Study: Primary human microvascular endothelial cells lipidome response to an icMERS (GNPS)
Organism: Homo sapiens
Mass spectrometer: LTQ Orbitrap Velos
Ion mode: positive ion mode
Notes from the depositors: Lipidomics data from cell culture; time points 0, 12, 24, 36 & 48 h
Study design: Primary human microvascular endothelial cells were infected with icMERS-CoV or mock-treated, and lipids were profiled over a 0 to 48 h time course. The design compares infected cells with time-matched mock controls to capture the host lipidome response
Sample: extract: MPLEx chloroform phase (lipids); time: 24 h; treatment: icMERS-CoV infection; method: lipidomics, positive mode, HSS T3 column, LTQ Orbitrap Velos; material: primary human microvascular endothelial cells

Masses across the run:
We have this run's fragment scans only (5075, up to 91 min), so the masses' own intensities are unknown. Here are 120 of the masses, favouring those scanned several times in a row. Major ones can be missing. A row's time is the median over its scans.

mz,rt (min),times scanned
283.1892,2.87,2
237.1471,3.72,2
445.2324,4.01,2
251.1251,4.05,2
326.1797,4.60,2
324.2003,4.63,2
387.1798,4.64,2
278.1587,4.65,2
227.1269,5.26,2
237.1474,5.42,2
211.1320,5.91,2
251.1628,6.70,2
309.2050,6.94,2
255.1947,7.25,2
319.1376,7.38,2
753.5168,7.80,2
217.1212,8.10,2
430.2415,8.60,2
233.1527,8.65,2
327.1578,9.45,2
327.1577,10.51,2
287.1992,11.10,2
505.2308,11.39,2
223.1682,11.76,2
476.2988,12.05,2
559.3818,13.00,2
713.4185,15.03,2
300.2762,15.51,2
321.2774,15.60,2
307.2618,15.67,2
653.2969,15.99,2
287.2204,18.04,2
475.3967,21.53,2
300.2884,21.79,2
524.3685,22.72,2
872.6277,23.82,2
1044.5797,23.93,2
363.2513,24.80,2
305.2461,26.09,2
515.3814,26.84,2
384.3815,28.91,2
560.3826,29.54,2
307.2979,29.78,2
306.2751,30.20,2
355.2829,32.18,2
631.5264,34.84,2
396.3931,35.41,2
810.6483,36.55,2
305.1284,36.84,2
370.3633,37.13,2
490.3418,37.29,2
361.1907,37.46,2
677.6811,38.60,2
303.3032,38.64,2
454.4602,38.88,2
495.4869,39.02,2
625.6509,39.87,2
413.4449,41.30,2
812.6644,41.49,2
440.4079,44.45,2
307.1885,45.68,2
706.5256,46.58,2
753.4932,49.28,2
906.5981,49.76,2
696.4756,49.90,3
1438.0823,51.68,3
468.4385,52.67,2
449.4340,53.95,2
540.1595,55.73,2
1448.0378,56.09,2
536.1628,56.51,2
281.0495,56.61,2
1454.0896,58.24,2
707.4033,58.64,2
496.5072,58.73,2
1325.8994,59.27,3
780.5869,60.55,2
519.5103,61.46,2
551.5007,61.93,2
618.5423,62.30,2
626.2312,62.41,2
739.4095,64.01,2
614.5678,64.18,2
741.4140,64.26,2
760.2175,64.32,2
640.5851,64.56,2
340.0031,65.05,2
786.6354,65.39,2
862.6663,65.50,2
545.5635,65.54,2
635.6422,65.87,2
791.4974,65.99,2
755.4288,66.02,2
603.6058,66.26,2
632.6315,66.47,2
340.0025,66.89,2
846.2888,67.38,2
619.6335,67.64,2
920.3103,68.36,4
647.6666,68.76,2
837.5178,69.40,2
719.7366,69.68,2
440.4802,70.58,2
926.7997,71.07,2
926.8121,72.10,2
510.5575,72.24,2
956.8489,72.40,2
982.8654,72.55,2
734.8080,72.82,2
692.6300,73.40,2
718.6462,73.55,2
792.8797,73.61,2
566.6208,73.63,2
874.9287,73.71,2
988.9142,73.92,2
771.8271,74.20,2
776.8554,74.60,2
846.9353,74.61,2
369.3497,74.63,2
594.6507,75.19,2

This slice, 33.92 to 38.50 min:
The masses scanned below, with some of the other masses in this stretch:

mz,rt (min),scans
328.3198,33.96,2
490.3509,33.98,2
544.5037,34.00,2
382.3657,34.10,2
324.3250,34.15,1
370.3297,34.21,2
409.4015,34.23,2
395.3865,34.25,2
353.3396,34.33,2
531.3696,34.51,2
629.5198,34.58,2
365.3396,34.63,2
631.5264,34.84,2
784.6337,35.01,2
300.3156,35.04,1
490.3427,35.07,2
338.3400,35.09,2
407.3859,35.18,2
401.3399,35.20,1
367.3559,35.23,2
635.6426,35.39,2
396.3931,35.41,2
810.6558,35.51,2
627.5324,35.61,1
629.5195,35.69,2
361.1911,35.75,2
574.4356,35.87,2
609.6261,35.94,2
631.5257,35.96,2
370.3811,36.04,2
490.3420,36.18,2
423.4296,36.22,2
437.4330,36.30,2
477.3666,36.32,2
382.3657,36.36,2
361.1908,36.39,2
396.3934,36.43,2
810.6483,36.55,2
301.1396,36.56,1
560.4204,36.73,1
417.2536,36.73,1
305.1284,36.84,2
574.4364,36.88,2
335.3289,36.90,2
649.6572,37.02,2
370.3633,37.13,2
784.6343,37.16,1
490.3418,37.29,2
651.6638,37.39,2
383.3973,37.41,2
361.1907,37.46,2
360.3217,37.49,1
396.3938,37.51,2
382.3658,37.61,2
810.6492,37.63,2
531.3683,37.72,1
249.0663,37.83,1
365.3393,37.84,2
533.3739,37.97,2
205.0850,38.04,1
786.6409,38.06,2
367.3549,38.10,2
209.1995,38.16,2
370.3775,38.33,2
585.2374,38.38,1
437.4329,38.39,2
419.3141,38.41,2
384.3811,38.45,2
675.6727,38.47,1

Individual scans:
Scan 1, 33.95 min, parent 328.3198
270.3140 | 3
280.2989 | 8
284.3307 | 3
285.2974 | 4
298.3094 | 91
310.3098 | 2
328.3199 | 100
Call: Likely formula C20H41NO2 ([M+H]+, ion C20H42NO2+). Confidence 0.90.
Possible structures for C20H41NO2 [M+H]+ (probability):
NAE 18:0, CCCCCCCCCCCCCCCCCC(=O)NCCO 0.42
N,N-Dimethylsphingosine, CCCCCCCCCCCCCC=CC(O)C(CO)N(C)C 0.03
not listed 0.55
Peak assignments:
328.3199: precursor
298.3094: C19H40NO+ (loss of CH2O)
280.2989: C19H38N+ (loss of CH4O2)

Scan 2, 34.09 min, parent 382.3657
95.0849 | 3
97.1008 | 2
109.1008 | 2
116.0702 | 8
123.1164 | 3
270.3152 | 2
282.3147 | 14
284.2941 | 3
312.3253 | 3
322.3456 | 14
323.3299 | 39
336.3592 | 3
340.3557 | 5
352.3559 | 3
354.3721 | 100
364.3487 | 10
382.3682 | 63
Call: Likely formula C24H47NO2 ([M+H]+, ion C24H48NO2+). Confidence 0.76.
Peak assignments:
382.3682: precursor
354.3721: C23H48NO+ (loss of CO)
340.3557: C22H46NO+ (loss of C2H2O)
323.3299: C22H43O+ (loss of C2H5NO)
322.3456: C22H44N+ (loss of C2H4O2)
282.3147: C19H40N+
116.0702: C5H10NO2+

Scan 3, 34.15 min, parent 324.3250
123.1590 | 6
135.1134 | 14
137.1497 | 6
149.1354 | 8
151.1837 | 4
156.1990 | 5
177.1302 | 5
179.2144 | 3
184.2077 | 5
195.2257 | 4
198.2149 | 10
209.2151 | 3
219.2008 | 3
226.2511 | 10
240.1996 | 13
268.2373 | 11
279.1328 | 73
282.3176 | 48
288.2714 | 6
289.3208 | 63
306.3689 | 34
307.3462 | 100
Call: Tentative composition C21H42NO+. This scan alone may not settle the call.

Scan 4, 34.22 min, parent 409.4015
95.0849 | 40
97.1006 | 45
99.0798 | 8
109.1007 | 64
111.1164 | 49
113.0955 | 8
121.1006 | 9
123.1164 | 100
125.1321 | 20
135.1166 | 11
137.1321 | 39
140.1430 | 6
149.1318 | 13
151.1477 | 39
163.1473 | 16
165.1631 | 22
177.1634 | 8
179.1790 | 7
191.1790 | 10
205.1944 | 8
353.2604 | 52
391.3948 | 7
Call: Likely formula C27H52O2 ([M+H]+, ion C27H53O2+). Confidence 0.93.
Peak assignments:
205.1944: C15H25+
191.1790: C14H23+
179.1790: C13H23+
177.1634: C13H21+
165.1631: C12H21+
163.1473: C12H19+
151.1477: C11H19+
149.1318: C11H17+
137.1321: C10H17+
135.1166: C10H15+
125.1321: C9H17+
123.1164: C9H15+
121.1006: C9H13+
113.0955: C7H13O+
111.1164: C8H15+
109.1007: C8H13+
99.0798: C6H11O+
97.1006: C7H13+
95.0849: C7H11+

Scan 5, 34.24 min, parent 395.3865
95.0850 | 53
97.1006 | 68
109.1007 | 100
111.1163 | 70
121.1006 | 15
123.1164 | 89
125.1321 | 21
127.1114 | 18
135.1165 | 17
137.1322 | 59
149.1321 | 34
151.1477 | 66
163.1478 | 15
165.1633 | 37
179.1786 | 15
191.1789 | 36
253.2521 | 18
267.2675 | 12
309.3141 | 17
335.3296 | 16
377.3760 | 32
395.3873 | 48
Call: Likely formula C26H50O2 ([M+H]+, ion C26H51O2+). Confidence 0.81.
Peak assignments:
395.3873: precursor
377.3760: C26H49O+ (loss of H2O)
335.3296: C23H43O+ (loss of C3H8O)
309.3141: C21H41O+ (loss of C5H10O)
267.2675: C18H35O+
253.2521: C17H33O+
191.1789: C14H23+
179.1786: C13H23+
165.1633: C12H21+
163.1478: C12H19+
151.1477: C11H19+
149.1321: C11H17+
137.1322: C10H17+
135.1165: C10H15+
127.1114: C8H15O+
125.1321: C9H17+
123.1164: C9H15+
121.1006: C9H13+
111.1163: C8H15+
109.1007: C8H13+
97.1006: C7H13+
95.0850: C7H11+

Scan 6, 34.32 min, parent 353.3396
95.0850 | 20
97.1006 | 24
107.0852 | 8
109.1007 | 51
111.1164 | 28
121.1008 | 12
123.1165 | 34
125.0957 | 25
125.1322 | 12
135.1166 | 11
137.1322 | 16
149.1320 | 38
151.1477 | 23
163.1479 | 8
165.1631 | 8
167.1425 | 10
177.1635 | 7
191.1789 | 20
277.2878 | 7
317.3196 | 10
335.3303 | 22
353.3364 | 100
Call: Likely formula C23H44O2 ([M+H]+, ion C23H45O2+). Confidence 0.91.
Peak assignments:
353.3364: precursor
335.3303: C23H43O+ (loss of H2O)
317.3196: C23H41+ (loss of 2 H2O)
277.2878: C20H37+ (loss of C3H8O2)
191.1789: C14H23+
177.1635: C13H21+
167.1425: C11H19O+
165.1631: C12H21+
163.1479: C12H19+
151.1477: C11H19+
149.1320: C11H17+
137.1322: C10H17+
135.1166: C10H15+
125.1322: C9H17+
125.0957: C8H13O+
123.1165: C9H15+
121.1008: C9H13+
111.1164: C8H15+
109.1007: C8H13+
107.0852: C8H11+
97.1006: C7H13+
95.0850: C7H11+

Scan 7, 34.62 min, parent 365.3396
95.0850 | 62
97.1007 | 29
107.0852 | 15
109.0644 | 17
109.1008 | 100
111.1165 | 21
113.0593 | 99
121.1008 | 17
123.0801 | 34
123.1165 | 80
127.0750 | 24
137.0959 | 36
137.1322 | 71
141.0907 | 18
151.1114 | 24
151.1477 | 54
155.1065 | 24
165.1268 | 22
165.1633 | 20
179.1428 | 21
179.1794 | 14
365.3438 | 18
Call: Composition C24H45O2+; not identified further. Confidence 0.96.
Peak assignments:
365.3438: precursor
179.1794: C13H23+
179.1428: C12H19O+
165.1633: C12H21+
165.1268: C11H17O+
155.1065: C9H15O2+
151.1477: C11H19+
151.1114: C10H15O+
141.0907: C8H13O2+
137.1322: C10H17+
137.0959: C9H13O+
127.0750: C7H11O2+
123.1165: C9H15+
123.0801: C8H11O+
121.1008: C9H13+
113.0593: C6H9O2+
111.1165: C8H15+
109.1008: C8H13+
109.0644: C7H9O+
107.0852: C8H11+
97.1007: C7H13+
95.0850: C7H11+

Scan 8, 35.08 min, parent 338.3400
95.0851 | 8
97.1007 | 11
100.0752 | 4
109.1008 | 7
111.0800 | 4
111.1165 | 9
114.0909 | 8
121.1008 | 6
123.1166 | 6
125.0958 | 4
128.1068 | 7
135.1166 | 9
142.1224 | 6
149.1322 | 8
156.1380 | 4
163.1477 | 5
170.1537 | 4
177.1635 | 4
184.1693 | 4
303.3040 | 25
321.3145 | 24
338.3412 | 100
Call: Lipid FA 22:1 amide (C22H43NO, [M+H]+), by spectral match. The chain is known only by its carbons and double bonds. Class: fatty acid amide.
Peak assignments:
338.3412: precursor
321.3145: C22H41O+ (loss of NH3)
303.3040: C22H39+ (loss of H2O + NH3)
184.1693: C11H22NO+
177.1635: C13H21+
170.1537: C10H20NO+
163.1477: C12H19+
156.1380: C9H18NO+
149.1322: C11H17+
142.1224: C8H16NO+
135.1166: C10H15+
128.1068: C7H14NO+
123.1166: C9H15+
121.1008: C9H13+
114.0909: C6H12NO+
111.1165: C8H15+
109.1008: C8H13+
97.1007: C7H13+

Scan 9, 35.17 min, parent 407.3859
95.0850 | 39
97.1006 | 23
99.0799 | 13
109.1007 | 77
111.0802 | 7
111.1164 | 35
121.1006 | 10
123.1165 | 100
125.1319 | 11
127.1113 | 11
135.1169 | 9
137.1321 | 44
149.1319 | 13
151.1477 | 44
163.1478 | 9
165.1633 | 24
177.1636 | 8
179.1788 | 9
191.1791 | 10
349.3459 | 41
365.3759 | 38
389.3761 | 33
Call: Likely formula C27H50O2 ([M+H]+, ion C27H51O2+). Confidence 0.91.
Peak assignments:
389.3761: C27H49O+ (loss of H2O)
365.3759: C25H49O+ (loss of C2H2O)
349.3459: C24H45O+ (loss of C3H6O)
191.1791: C14H23+
179.1788: C13H23+
177.1636: C13H21+
165.1633: C12H21+
163.1478: C12H19+
151.1477: C11H19+
149.1319: C11H17+
137.1321: C10H17+
135.1169: C10H15+
127.1113: C8H15O+
125.1319: C9H17+
123.1165: C9H15+
121.1006: C9H13+
111.1164: C8H15+
111.0802: C7H11O+
109.1007: C8H13+
99.0799: C6H11O+
97.1006: C7H13+
95.0850: C7H11+

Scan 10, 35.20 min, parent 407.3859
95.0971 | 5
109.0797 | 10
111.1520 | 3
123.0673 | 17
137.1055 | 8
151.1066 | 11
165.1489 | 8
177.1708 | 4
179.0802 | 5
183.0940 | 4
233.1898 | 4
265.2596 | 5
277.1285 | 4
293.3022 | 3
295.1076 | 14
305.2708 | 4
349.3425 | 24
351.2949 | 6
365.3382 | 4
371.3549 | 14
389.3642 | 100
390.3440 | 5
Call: Composition C27H51O2+; not identified further. This scan alone may not settle the call. Much of the strong signal is not assigned to this ion.

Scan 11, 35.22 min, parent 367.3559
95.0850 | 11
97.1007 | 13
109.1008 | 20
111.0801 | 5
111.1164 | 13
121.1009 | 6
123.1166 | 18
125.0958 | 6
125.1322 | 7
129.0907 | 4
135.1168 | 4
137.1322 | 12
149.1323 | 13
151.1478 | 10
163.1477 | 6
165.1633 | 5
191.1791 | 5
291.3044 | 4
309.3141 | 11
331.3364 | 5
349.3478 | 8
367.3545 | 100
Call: Likely formula C24H46O2 ([M+H]+, ion C24H47O2+). Confidence 0.93.
Peak assignments:
367.3545: precursor
309.3141: C21H41O+ (loss of C3H6O)
291.3044: C21H39+ (loss of C3H8O2)
191.1791: C14H23+
165.1633: C12H21+
163.1477: C12H19+
151.1478: C11H19+
149.1323: C11H17+
137.1322: C10H17+
135.1168: C10H15+
129.0907: C7H13O2+
125.1322: C9H17+
125.0958: C8H13O+
123.1166: C9H15+
121.1009: C9H13+
111.1164: C8H15+
111.0801: C7H11O+
109.1008: C8H13+
97.1007: C7H13+
95.0850: C7H11+

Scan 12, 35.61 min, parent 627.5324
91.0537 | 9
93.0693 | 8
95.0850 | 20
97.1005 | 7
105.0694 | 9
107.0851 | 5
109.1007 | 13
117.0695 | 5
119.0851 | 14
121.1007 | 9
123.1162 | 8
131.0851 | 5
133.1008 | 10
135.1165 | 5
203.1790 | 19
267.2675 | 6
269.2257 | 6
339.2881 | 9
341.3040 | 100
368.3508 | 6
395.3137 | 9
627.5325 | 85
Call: Likely formula C41H72O5 ([M+H-H2O]+, ion C41H71O4+). Confidence 0.95. Likely class: Glycerolipids.
Peak assignments:
627.5325: precursor
395.3137: C24H43O4+
341.3040: C21H41O3+
339.2881: C21H39O3+
269.2257: C20H29+
267.2675: C18H35O+
203.1790: C15H23+
135.1165: C10H15+
133.1008: C10H13+
131.0851: C10H11+
123.1162: C9H15+
121.1007: C9H13+
119.0851: C9H11+
117.0695: C9H9+
109.1007: C8H13+
107.0851: C8H11+
105.0694: C8H9+
97.1005: C7H13+
95.0850: C7H11+
93.0693: C7H9+
91.0537: C7H7+

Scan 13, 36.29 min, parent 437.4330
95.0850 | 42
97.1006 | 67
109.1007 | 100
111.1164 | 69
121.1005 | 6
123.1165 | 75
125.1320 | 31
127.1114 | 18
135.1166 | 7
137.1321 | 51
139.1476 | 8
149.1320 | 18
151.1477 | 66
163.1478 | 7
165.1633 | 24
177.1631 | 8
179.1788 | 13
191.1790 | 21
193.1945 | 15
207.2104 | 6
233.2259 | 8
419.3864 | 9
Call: Composition C29H57O2+; not identified further. Confidence 0.96.
Peak assignments:
233.2259: C17H29+
207.2104: C15H27+
193.1945: C14H25+
191.1790: C14H23+
179.1788: C13H23+
177.1631: C13H21+
165.1633: C12H21+
163.1478: C12H19+
151.1477: C11H19+
149.1320: C11H17+
139.1476: C10H19+
137.1321: C10H17+
135.1166: C10H15+
127.1114: C8H15O+
125.1320: C9H17+
123.1165: C9H15+
121.1005: C9H13+
111.1164: C8H15+
109.1007: C8H13+
97.1006: C7H13+
95.0850: C7H11+

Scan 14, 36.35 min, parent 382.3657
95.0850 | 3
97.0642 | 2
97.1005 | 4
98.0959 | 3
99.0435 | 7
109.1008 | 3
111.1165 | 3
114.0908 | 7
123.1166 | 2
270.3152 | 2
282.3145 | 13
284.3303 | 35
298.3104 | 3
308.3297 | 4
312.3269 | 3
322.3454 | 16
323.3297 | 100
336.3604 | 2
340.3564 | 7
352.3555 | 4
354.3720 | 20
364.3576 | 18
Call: Likely formula C24H47NO2 ([M+H]+, ion C24H48NO2+). Confidence 0.72.
Peak assignments:
364.3576: C24H46NO+ (loss of H2O)
354.3720: C23H48NO+ (loss of CO)
352.3555: C23H46NO+ (loss of CH2O)
340.3564: C22H46NO+ (loss of C2H2O)
323.3297: C22H43O+ (loss of C2H5NO)
322.3454: C22H44N+ (loss of C2H4O2)
284.3303: C19H42N+ (loss of C5H6O2)
282.3145: C19H40N+
114.0908: C6H12NO+
99.0435: C5H7O2+
97.1005: C7H13+

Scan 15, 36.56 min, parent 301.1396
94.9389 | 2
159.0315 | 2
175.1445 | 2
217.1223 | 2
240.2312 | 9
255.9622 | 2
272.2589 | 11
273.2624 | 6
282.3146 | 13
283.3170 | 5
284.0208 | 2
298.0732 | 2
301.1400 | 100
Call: Tentative composition C16H22NaO4+.

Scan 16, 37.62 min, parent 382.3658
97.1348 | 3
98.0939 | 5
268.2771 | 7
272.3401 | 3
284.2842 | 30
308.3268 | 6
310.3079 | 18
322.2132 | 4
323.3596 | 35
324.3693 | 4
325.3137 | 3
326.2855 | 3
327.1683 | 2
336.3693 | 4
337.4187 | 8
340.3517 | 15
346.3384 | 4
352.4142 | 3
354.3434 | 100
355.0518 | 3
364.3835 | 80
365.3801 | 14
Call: Composition C24H48NO2+; not identified further. This scan alone may not settle the call. Much of the strong signal is not assigned to this ion.

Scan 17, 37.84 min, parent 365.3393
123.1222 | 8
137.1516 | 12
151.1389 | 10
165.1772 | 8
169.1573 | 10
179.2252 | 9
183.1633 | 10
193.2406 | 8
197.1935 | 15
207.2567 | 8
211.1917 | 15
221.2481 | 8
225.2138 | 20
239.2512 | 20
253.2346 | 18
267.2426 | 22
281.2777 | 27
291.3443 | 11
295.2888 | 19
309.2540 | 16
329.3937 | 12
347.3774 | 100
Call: Composition C24H45O2+; not identified further. This scan alone may not settle the call. Much of the strong signal is not assigned to this ion.

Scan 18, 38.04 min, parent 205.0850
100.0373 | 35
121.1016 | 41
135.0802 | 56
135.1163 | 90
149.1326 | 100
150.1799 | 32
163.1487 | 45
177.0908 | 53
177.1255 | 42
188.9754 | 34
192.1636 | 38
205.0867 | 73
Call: Tentative composition C12H13O3+. This spectrum alone may not be enough to confirm it.

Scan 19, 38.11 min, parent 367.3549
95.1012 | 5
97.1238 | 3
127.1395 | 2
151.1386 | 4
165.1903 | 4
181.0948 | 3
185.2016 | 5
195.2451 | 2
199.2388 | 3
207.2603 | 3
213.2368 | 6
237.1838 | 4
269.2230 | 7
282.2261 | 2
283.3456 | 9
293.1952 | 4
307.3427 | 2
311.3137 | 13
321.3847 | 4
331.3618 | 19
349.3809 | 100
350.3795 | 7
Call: Composition C24H47O2+; not identified further. This scan alone may not settle the call. Much of the strong signal is not assigned to this ion.

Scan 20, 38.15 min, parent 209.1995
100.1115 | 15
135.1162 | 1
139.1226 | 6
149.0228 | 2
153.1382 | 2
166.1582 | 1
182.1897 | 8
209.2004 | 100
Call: Likely formula C13H24N2 ([M+H]+, ion C13H25N2+). Confidence 0.82.
Peak assignments:
209.2004: precursor
182.1897: C12H24N+ (loss of HCN)
166.1582: C11H20N+ (loss of C2H5N)
153.1382: C9H17N2+ (loss of C4H8)
139.1226: C8H15N2+ (loss of C5H10)
100.1115: C6H14N+

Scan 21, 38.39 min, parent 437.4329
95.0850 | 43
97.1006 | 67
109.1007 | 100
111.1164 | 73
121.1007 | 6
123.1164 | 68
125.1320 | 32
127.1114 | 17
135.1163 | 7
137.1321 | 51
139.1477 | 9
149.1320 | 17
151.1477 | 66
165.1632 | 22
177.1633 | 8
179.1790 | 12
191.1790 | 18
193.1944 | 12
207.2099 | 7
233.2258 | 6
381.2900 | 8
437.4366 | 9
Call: Likely formula C29H56O2 ([M+H]+, ion C29H57O2+). Confidence 0.86.
Peak assignments:
437.4366: precursor
233.2258: C17H29+
207.2099: C15H27+
193.1944: C14H25+
191.1790: C14H23+
179.1790: C13H23+
177.1633: C13H21+
165.1632: C12H21+
151.1477: C11H19+
149.1320: C11H17+
139.1477: C10H19+
137.1321: C10H17+
135.1163: C10H15+
127.1114: C8H15O+
125.1320: C9H17+
123.1164: C9H15+
121.1007: C9H13+
111.1164: C8H15+
109.1007: C8H13+
97.1006: C7H13+
95.0850: C7H11+

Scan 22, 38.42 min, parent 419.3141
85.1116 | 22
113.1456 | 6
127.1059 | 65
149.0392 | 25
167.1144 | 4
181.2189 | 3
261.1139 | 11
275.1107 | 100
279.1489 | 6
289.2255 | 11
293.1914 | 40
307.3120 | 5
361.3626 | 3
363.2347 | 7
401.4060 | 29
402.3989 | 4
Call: Composition C26H43O4+; not identified further. This scan alone may not settle the call. Much of the strong signal is not assigned to this ion.

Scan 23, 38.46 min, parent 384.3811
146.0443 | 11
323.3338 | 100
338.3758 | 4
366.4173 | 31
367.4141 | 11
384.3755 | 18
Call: Tentative composition C24H50NO2+. This scan alone may not settle the call.

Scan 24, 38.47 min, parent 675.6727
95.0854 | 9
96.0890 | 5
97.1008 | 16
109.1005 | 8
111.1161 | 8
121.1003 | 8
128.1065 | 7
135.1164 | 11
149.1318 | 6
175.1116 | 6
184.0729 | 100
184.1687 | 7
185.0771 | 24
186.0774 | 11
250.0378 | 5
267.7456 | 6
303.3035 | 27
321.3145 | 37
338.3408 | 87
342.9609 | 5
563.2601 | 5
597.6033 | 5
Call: Possibly a dimer of the ion at 338.3408. Low-mass fragments fit 149.1318 C11H17+, 135.1164 C10H15+, 128.1065 C7H14NO+, 121.1003 C9H13+, 111.1161 C8H15+, 109.1005 C8H13+, 97.1008 C7H13+, 95.0854 C7H11+.

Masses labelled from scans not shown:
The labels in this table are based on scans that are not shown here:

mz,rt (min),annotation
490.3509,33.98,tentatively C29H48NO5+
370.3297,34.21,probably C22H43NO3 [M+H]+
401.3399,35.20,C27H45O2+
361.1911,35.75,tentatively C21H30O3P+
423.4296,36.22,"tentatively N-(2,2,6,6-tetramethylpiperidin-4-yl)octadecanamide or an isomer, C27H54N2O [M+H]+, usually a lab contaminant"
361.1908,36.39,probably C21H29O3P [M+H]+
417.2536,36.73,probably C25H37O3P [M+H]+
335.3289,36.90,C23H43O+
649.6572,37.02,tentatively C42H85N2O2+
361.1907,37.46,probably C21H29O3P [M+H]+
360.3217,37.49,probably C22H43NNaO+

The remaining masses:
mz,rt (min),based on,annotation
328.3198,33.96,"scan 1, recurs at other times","probably C20H41NO2 [M+H]+ (perhaps background, or a peak's tail)"
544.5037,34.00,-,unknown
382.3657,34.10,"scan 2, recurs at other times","probably C24H47NO2 [M+H]+ (perhaps background, or a peak's tail)"
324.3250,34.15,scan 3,tentatively C21H42NO+
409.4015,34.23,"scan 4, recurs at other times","probably C27H52O2 [M+H]+ (perhaps background, or a peak's tail)"
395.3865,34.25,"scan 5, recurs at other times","probably C26H50O2 [M+H]+ (perhaps background, or a peak's tail)"
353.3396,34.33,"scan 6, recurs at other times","probably C23H44O2 [M+H]+ (perhaps background, or a peak's tail)"
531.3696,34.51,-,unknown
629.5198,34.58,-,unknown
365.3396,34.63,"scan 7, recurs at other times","C24H45O2+ (perhaps background, or a peak's tail)"
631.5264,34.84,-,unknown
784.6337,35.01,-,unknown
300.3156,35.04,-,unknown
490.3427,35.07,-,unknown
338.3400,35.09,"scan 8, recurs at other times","putatively FA 22:1 amide, C22H43NO [M+H]+, usually a lab contaminant (perhaps background, or a peak's tail)"
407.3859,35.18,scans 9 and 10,probably C27H50O2 [M+H]+
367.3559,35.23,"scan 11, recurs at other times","probably C24H46O2 [M+H]+ (perhaps background, or a peak's tail)"
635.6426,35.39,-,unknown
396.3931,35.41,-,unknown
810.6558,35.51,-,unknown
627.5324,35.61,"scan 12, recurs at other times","probably C41H72O5 [M+H-H2O]+ (perhaps background, or a peak's tail)"
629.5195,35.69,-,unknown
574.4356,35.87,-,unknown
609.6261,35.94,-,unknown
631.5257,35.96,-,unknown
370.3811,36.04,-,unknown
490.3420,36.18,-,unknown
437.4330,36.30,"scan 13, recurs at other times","C29H57O2+ (perhaps background, or a peak's tail)"
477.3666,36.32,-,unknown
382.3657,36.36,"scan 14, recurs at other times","probably C24H47NO2 [M+H]+ (perhaps background, or a peak's tail)"
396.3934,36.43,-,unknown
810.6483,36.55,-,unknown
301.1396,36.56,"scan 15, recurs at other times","tentatively C16H22NaO4+ (perhaps background, or a peak's tail)"
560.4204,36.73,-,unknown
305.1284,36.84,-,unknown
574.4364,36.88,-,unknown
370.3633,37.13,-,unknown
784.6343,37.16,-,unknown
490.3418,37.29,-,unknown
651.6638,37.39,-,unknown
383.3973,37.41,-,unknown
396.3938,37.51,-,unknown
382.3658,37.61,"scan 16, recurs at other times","probably C24H48NO2+ (the spectrum may be mixed) (perhaps background, or a peak's tail)"
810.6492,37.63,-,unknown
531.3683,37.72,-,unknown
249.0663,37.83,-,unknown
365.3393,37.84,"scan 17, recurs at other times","probably C24H45O2+ (the spectrum may be mixed) (perhaps background, or a peak's tail)"
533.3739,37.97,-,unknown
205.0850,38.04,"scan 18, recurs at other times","tentatively C12H13O3+ (perhaps background, or a peak's tail)"
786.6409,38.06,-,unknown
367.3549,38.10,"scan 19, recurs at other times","probably C24H47O2+ (the spectrum may be mixed) (perhaps background, or a peak's tail)"
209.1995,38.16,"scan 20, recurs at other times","probably C13H24N2 [M+H]+ (perhaps background, or a peak's tail)"
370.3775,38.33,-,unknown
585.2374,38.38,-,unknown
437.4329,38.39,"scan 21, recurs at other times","probably C29H56O2 [M+H]+ (perhaps background, or a peak's tail)"
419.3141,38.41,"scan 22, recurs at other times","probably C26H43O4+ (the spectrum may be mixed) (perhaps background, or a peak's tail)"
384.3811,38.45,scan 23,tentatively C24H50NO2+
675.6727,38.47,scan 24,unknown